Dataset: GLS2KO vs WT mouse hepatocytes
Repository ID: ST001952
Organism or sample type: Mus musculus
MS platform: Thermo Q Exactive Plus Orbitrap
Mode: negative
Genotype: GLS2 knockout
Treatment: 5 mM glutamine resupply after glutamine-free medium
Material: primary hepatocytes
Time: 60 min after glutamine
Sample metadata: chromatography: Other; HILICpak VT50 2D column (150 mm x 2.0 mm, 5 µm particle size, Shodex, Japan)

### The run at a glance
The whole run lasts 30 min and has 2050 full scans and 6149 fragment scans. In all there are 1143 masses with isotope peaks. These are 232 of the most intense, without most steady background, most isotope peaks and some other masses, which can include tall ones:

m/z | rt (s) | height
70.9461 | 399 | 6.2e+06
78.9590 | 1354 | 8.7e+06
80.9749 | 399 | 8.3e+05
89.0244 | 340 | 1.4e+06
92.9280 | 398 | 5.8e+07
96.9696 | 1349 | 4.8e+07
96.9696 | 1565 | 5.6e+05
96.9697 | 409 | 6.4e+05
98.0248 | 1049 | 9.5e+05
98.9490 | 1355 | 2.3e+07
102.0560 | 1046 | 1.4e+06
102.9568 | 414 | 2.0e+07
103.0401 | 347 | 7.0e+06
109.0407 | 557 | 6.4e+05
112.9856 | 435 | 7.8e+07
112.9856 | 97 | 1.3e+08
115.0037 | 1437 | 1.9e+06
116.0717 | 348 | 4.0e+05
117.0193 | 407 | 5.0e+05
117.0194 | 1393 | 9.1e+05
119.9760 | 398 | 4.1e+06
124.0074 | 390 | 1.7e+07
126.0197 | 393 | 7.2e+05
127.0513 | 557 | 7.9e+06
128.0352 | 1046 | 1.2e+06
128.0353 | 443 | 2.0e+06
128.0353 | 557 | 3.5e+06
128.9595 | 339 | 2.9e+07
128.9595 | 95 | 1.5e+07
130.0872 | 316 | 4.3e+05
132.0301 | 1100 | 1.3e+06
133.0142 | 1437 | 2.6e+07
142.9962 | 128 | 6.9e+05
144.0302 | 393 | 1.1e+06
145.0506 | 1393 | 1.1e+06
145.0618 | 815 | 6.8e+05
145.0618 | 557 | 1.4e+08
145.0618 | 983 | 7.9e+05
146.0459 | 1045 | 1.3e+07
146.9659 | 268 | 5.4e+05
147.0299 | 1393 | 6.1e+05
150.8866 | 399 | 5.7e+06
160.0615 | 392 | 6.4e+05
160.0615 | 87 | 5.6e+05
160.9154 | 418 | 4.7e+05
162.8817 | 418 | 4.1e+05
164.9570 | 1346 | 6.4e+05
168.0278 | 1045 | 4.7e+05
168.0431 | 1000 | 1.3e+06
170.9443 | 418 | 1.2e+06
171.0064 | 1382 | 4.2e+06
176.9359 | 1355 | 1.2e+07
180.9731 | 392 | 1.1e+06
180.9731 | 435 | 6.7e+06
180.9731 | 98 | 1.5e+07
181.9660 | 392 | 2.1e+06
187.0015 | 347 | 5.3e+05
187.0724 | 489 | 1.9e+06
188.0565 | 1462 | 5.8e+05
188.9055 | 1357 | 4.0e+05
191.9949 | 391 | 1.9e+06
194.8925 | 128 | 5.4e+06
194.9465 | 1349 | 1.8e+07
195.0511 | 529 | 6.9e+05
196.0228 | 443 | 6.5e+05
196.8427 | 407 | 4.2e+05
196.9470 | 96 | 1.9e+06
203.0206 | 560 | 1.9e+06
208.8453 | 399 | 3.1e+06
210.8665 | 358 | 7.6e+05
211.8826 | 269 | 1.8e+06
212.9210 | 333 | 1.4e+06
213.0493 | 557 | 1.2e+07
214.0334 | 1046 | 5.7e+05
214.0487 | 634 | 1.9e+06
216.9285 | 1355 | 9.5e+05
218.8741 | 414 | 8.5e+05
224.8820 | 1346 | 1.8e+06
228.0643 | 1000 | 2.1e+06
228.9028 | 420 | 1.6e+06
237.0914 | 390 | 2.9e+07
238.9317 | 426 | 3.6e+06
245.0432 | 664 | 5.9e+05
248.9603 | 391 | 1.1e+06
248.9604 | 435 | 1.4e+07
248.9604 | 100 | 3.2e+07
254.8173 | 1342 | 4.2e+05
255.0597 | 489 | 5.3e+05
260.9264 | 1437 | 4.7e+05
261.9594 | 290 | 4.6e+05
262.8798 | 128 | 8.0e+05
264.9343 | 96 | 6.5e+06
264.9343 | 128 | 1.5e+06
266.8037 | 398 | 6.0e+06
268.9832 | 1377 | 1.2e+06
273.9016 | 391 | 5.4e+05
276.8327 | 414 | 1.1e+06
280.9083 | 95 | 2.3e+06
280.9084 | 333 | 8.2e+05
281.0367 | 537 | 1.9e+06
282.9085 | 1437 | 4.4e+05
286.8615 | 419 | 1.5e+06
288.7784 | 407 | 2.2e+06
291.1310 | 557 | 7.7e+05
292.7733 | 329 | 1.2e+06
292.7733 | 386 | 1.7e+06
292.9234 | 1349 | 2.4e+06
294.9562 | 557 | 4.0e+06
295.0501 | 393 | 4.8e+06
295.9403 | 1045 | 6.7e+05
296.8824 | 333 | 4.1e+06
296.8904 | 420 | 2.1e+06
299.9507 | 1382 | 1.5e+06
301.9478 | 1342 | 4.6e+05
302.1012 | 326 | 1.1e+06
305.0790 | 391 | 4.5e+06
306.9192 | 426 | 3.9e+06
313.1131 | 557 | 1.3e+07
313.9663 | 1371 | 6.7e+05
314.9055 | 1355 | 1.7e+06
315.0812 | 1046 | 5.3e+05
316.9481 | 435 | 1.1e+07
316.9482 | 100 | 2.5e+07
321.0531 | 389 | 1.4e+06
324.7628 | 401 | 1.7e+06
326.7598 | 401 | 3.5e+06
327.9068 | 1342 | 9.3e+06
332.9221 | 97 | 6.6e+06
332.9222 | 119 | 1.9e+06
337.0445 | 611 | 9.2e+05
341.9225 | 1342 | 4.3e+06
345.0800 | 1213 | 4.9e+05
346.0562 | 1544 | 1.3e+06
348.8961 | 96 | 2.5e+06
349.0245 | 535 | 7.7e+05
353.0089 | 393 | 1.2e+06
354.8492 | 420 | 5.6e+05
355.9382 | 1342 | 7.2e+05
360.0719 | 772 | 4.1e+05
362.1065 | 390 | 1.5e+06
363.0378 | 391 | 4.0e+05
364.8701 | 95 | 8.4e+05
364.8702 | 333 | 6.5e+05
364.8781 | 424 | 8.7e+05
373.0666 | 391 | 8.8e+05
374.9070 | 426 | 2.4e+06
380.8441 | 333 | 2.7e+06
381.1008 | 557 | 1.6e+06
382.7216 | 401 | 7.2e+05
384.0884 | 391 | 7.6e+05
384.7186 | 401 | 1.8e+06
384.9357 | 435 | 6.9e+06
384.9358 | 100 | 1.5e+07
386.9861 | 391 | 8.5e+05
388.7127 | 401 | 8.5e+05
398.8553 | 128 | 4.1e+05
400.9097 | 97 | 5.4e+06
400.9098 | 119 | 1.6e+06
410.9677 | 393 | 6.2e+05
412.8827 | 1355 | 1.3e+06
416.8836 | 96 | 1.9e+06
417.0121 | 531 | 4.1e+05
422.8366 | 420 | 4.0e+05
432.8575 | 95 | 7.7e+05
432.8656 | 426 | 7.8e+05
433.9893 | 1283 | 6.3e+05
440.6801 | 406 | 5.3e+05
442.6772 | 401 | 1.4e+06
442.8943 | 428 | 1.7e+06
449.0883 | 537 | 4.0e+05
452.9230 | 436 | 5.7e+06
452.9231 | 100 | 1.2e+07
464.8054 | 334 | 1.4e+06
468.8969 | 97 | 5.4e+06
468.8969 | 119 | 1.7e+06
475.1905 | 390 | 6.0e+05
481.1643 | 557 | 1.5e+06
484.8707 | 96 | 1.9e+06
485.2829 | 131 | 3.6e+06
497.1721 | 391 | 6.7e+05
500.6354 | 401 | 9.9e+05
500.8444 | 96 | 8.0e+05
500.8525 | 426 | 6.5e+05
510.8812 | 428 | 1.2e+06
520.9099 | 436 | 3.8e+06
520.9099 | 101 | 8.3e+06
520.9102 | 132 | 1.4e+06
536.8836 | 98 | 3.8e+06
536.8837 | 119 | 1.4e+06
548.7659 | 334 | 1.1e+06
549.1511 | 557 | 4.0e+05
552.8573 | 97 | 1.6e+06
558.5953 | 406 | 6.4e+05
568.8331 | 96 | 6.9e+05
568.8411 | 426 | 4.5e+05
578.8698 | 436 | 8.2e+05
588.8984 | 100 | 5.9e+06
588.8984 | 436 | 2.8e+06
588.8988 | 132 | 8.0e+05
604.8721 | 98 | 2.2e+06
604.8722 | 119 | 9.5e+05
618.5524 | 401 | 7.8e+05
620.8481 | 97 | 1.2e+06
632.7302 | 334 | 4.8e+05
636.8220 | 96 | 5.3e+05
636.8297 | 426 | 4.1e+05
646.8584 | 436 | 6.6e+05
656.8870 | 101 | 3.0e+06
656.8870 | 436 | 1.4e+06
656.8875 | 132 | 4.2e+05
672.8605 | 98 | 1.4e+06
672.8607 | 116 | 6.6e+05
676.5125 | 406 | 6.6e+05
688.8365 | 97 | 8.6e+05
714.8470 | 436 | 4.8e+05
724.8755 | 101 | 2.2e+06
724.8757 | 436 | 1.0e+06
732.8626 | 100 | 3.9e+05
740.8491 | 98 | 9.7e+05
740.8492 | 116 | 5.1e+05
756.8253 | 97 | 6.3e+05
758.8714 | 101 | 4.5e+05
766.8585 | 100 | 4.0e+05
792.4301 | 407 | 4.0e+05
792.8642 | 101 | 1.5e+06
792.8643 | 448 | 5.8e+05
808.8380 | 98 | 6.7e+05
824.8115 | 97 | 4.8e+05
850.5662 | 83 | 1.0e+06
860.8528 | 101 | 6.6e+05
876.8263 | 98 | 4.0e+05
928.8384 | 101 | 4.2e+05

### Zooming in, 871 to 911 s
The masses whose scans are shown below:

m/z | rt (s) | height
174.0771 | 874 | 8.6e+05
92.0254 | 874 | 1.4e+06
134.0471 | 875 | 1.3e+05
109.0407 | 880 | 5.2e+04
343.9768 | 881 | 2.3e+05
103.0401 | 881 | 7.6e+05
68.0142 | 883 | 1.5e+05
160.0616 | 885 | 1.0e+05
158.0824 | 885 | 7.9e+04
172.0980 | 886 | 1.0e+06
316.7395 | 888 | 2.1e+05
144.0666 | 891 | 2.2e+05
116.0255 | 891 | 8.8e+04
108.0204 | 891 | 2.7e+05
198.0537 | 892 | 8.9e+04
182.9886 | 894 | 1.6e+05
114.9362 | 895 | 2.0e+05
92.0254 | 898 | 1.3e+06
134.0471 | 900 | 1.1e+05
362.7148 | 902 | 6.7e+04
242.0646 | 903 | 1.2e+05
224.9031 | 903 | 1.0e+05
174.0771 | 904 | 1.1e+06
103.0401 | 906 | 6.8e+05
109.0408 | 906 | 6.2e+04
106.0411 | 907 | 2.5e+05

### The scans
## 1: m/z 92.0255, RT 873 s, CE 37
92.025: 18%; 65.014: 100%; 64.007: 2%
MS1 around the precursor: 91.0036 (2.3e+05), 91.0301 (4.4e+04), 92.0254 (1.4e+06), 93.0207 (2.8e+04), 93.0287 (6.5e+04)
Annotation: Composition C4H2N3-; not identified further. May be an in-source fragment.
Fragment ions: 92.025 = precursor; 65.014 = C3HN2- (loss of HCN)

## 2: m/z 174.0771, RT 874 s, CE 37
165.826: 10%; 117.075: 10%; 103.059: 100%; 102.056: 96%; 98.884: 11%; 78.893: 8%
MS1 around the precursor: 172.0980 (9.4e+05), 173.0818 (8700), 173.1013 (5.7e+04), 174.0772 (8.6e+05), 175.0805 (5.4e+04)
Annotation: Likely formula C7H13NO4 ([M-H]-, ion C7H12NO4-). Much of the strong signal is not assigned to this ion.

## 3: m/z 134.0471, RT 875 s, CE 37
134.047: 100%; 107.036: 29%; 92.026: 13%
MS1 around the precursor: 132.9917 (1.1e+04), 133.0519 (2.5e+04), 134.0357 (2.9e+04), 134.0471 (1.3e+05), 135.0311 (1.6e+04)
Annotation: Composition C5H4N5-; not identified further.
Fragment ions: 134.047 = precursor; 107.036 = C4H3N4- (loss of HCN); 92.026 = C4H2N3- (loss of CH2N2)

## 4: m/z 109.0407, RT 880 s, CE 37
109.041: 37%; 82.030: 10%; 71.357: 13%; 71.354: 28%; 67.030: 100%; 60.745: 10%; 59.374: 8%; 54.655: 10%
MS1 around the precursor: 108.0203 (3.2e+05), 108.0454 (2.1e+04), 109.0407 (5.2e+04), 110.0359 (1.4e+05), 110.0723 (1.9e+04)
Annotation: Likely formula C5H6N2O ([M-H]-, ion C5H5N2O-).
Ranked candidates for C5H6N2O [M-H]-: N-[(Z)-2-cyanoethenyl]acetamide, CC(=O)NC=CC#N 0.31; N-(1-cyanoethenyl)acetamide, C=C(C#N)NC(C)=O 0.12; 1-Acetylimidazole, CC(=O)n1ccnc1 0.04; not listed 0.53
Fragment ions: 109.041 = precursor; 82.030 = C4H4NO- (loss of HCN); 67.030 = C3H3N2- (loss of C2H2O)

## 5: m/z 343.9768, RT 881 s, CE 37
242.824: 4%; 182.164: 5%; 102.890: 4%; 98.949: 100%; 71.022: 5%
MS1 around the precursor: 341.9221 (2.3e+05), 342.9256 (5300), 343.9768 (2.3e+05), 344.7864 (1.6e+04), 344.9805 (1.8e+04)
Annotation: Reads as inorganic or metal-containing ion.

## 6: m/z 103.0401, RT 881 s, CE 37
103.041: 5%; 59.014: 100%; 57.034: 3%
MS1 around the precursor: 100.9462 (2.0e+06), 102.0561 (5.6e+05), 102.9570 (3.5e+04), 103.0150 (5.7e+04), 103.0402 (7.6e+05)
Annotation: Composition C4H7O3-; not identified further.
Fragment ions: 103.041 = precursor; 59.014 = C2H3O2- (loss of C2H4O)

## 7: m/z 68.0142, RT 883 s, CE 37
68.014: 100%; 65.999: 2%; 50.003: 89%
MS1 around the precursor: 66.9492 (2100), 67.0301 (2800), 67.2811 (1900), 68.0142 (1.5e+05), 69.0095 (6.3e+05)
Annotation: Composition C3H2NO-; not identified further. May be an in-source fragment.
Fragment ions: 68.014 = precursor; 50.003 = C3N- (loss of H2O)

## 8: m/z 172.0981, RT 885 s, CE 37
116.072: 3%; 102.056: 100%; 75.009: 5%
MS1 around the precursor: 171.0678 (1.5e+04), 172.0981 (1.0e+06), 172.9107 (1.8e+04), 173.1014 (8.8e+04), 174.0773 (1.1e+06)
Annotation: Likely formula C8H15NO3 ([M-H]-, ion C8H14NO3-). Likely class: Carboxylic acids and derivatives.
Fragment ions: 102.056 = C4H8NO2- (loss of C4H6O); 75.009 = C2H3O3- (loss of C6H11N)

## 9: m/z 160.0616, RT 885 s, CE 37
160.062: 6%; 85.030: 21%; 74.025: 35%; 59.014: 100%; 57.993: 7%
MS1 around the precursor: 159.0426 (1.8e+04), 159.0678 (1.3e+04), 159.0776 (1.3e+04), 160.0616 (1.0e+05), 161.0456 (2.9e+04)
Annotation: Composition C6H10NO4-; not identified further.
Fragment ions: 160.062 = precursor; 85.030 = C4H5O2- (loss of C2H5NO2); 74.025 = C2H4NO2- (loss of C4H6O2); 59.014 = C2H3O2-; 57.993 = CNO2-

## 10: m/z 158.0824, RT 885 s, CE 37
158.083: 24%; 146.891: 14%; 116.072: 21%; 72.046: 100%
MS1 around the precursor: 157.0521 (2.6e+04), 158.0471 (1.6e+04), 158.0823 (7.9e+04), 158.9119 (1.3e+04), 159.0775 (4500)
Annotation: Likely formula C7H13NO3 ([M-H]-, ion C7H12NO3-).
Fragment ions: 158.083 = precursor; 116.072 = C5H10NO2- (loss of C2H2O); 72.046 = C3H6NO- (loss of C4H6O2)

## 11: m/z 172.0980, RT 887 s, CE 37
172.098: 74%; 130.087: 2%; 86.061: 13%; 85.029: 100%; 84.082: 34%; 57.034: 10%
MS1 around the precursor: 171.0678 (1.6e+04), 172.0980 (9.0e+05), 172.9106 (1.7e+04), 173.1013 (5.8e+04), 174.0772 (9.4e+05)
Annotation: Likely formula C8H15NO3 ([M-H]-, ion C8H14NO3-).
Ranked candidates for C8H15NO3 [M-H]-: CC(C)(C(=O)O)N1CCOCC1 0.33; not listed 0.67
Fragment ions: 172.098 = precursor; 86.061 = C4H8NO- (loss of C4H6O2); 85.029 = C4H5O2- (loss of C4H9NO); 84.082 = C5H10N- (loss of C3H4O3); 57.034 = C3H5O-

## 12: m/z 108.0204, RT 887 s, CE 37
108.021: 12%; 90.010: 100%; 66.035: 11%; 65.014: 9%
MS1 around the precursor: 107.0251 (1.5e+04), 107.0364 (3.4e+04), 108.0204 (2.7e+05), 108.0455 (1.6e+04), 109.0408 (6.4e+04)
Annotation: Likely formula C4H3N3O ([M-H]-, ion C4H2N3O-).
Ranked candidates for C4H3N3O [M-H]-: 2-[amino(hydroxy)methylidene]propanedinitrile, N#CC(C#N)=C(N)O 0.20; N#CCC(C#N)=NO (in silico) 0.11; 2-[(hydroxyamino)methylidene]propanedinitrile, N#CC(C#N)=CNO 0.07; not listed 0.62
Fragment ions: 108.021 = precursor; 90.010 = C4N3- (loss of H2O); 65.014 = C3HN2- (loss of HNCO)

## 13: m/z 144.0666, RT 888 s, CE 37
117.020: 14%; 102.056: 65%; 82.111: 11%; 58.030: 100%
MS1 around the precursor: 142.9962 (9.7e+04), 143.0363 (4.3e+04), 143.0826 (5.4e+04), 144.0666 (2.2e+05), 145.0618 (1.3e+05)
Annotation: Likely formula C6H11NO3 ([M-H]-, ion C6H10NO3-). Likely class: Carboxylic acids and derivatives.
Ranked candidates for C6H11NO3 [M-H]-: 4-acetamidobutanoate, CC(=O)NCCCC(=O)O 0.31; 3-acetamidobutanoic acid, CC(=O)NC(C)CC(=O)O 0.12; 2-acetamidobutanoic acid, CCC(NC(C)=O)C(=O)O 0.06; not listed 0.51
Fragment ions: 102.056 = C4H8NO2- (loss of C2H2O); 58.030 = C2H4NO- (loss of C4H6O2)

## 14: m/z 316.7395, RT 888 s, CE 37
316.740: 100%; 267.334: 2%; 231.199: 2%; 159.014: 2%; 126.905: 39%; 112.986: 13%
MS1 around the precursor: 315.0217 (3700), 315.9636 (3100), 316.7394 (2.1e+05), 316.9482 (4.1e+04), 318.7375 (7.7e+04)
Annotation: Reads as inorganic or metal-containing ion.

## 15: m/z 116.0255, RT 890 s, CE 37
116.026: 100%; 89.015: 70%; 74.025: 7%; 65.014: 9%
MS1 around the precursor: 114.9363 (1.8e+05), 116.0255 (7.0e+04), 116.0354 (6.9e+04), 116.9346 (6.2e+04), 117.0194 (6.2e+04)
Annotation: Likely formula C6H3N3 ([M-H]-, ion C6H2N3-).
Ranked candidates for C6H3N3 [M-H]-: prop-1-ene-1,1,3-tricarbonitrile, N#CCC=C(C#N)C#N 0.11; 1H-pyrrole-3,4-dicarbonitrile, N#Cc1c[nH]cc1C#N 0.04; 1H-pyrrole-2,3-dicarbonitrile, N#Cc1cc[nH]c1C#N 0.03; not listed 0.82

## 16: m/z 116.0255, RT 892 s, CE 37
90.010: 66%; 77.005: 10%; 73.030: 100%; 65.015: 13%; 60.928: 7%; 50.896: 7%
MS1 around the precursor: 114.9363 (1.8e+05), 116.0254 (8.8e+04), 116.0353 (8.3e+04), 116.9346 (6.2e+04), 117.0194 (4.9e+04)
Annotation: Ion formula probably C6H2N3-. Much of the strong signal is not assigned to this ion. The spectrum may be mixed.

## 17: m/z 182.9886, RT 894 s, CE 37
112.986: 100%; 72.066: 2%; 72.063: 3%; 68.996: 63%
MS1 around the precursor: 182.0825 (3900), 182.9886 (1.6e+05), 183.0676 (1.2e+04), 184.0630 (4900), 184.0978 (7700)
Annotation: Composition C3HF6O2-; not identified further.
Fragment ions: 112.986 = C2F3O2- (loss of CHF3); 68.996 = CF3-

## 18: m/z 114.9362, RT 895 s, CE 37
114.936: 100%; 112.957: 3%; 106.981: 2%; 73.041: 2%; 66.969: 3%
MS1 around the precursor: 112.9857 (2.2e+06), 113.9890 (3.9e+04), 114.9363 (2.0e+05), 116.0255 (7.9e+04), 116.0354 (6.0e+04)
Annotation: Reads as inorganic or metal-containing ion.

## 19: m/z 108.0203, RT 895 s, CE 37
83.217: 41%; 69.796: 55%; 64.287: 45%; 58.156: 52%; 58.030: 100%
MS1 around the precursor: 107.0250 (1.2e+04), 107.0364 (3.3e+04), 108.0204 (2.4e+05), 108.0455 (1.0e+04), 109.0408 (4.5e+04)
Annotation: Composition C4H2N3O-; not identified further. A better scan would help confirm this. Much of the strong signal is not assigned to this ion.

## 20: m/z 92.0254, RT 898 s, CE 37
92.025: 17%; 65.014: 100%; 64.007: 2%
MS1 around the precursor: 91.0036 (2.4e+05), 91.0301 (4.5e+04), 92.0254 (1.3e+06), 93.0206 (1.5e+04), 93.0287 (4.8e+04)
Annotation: Likely formula C4H3N3 ([M-H]-, ion C4H2N3-).
Ranked candidates for C4H3N3 [M-H]-: 2-(aminomethylidene)propanedinitrile, N#CC(C#N)=CN 0.15; 2-aminobut-2-enedinitrile, N#CC=C(N)C#N 0.05; 1H-pyrazole-4-carbonitrile, N#Cc1cn[nH]c1 0.04; not listed 0.76
Fragment ions: 92.025 = precursor; 65.014 = C3HN2- (loss of HCN)

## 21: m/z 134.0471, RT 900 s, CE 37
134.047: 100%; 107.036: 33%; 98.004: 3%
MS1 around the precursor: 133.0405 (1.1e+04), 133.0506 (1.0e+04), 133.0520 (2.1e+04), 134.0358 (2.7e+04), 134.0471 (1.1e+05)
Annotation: Composition C5H4N5-; not identified further.
Fragment ions: 134.047 = precursor; 107.036 = C4H3N4- (loss of HCN)

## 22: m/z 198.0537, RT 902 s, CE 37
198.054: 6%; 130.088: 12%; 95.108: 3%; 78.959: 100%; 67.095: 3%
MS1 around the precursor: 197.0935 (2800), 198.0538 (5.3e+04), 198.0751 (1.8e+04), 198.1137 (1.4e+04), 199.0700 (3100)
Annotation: Likely formula C5H14NO5P ([M-H]-, ion C5H13NO5P-).
Fragment ions: 198.054 = precursor; 78.959 = O3P-

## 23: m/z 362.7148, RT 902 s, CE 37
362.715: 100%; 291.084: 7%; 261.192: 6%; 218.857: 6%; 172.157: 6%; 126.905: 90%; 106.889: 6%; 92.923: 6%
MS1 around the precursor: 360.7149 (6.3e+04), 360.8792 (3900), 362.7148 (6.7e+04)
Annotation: Reads as inorganic or metal-containing ion.

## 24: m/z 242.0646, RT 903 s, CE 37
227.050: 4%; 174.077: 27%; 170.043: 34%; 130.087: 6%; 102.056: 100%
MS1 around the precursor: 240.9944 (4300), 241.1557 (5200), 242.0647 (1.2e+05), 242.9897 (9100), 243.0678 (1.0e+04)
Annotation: Likely formula C7H13NO4 ([M-H+HCOONa]-, ion C8H13NNaO6-). Another ion of the same compound would help confirm this.
Fragment ions: 174.077 = C7H12NO4- (loss of CHNaO2); 170.043 = C5H9NNaO4- (loss of C3H4O2); 130.087 = C6H12NO2-; 102.056 = C4H8NO2-

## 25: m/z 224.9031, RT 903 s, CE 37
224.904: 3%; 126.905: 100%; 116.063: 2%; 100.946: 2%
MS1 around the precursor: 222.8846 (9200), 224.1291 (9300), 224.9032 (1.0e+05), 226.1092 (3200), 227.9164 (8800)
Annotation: Reads as inorganic or metal-containing ion.

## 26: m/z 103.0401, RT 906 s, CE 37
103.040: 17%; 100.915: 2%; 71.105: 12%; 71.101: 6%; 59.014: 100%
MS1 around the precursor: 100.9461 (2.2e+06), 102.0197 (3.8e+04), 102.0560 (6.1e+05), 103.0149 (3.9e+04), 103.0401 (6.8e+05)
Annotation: Composition C4H7O3-; not identified further.
Fragment ions: 103.040 = precursor; 59.014 = C2H3O2- (loss of C2H4O)

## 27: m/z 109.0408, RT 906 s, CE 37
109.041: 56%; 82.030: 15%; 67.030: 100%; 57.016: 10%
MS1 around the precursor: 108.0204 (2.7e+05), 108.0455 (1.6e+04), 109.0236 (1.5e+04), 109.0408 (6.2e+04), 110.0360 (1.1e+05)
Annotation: Likely formula C5H6N2O ([M-H]-, ion C5H5N2O-).
Ranked candidates for C5H6N2O [M-H]-: 1-Acetylimidazole, CC(=O)n1ccnc1 0.16; not listed 0.84
Fragment ions: 109.041 = precursor; 82.030 = C4H4NO- (loss of HCN); 67.030 = C3H3N2- (loss of C2H2O)

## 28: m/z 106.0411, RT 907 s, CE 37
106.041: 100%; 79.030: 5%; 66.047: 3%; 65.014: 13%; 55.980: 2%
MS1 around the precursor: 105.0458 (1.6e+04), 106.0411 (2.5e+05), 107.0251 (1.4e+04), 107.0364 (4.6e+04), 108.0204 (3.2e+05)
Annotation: Likely formula C5H5N3 ([M-H]-, ion C5H4N3-).
Ranked candidates for C5H5N3 [M-H]-: 2,3,7-triazabicyclo[4.2.0]octa-1(8),4,6-triene, c1cc2ncc-2[nH][nH]1 0.06; 2-(1H-pyrazol-4-yl)acetonitrile, N#CCc1cn[nH]c1 0.05; 2-(1H-imidazol-5-yl)acetonitrile, N#CCc1cnc[nH]1 0.04; not listed 0.85
Fragment ions: 106.041 = precursor; 79.030 = C4H3N2- (loss of HCN); 65.014 = C3HN2- (loss of C2H3N)

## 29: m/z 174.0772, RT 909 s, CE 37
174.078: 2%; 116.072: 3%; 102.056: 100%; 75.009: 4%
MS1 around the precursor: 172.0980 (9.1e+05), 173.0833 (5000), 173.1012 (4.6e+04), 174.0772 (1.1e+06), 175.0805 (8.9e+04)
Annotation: Likely formula C7H13NO4 ([M-H]-, ion C7H12NO4-). Likely class: Carboxylic acids and derivatives.
Fragment ions: 174.078 = precursor; 102.056 = C4H8NO2- (loss of C3H4O2)

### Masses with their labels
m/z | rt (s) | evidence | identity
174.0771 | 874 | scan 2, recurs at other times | probably C7H13NO4 [M-H]- (the spectrum may be mixed) (perhaps background, or a peak's tail)
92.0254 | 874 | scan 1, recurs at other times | C4H2N3- (perhaps background, or a peak's tail)
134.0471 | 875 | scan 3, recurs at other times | C5H4N5- (perhaps background, or a peak's tail)
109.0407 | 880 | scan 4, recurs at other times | probably C5H6N2O [M-H]- (perhaps background, or a peak's tail)
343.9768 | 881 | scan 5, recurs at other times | probably an inorganic or metal-containing ion (perhaps background, or a peak's tail)
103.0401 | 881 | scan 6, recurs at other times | C4H7O3- (perhaps background, or a peak's tail)
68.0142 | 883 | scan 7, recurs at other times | probably C3H2NO- (perhaps background, or a peak's tail)
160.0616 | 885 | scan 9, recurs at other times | C6H10NO4- (perhaps background, or a peak's tail)
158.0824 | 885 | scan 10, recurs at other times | probably C7H13NO3 [M-H]- (perhaps background, or a peak's tail)
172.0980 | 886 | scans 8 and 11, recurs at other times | probably C8H15NO3 [M-H]- (perhaps background, or a peak's tail)
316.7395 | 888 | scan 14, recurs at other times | probably an inorganic or metal-containing ion (perhaps background, or a peak's tail)
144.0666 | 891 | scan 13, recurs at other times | probably C6H11NO3 [M-H]- (perhaps background, or a peak's tail)
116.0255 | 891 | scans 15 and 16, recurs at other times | probably C6H3N3 [M-H]- (perhaps background, or a peak's tail)
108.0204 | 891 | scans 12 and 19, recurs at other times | probably C4H3N3O [M-H]- (perhaps background, or a peak's tail)
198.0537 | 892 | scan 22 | probably C5H14NO5P [M-H]-
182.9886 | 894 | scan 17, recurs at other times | C3HF6O2- (perhaps background, or a peak's tail)
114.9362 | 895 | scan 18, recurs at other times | probably an inorganic or metal-containing ion (perhaps background, or a peak's tail)
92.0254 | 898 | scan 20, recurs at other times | probably C4H3N3 [M-H]- (perhaps background, or a peak's tail)
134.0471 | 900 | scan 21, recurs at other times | C5H4N5- (perhaps background, or a peak's tail)
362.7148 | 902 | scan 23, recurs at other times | probably an inorganic or metal-containing ion (perhaps background, or a peak's tail)
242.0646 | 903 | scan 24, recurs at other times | probably C7H13NO4 [M-H+HCOONa]- (perhaps background, or a peak's tail)
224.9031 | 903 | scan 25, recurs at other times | probably an inorganic or metal-containing ion (perhaps background, or a peak's tail)
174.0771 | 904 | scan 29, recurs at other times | probably C7H13NO4 [M-H]- (perhaps background, or a peak's tail)
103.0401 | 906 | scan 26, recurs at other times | C4H7O3- (perhaps background, or a peak's tail)
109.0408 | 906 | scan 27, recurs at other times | probably C5H6N2O [M-H]- (perhaps background, or a peak's tail)
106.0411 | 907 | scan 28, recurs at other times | probably C5H5N3 [M-H]- (perhaps background, or a peak's tail)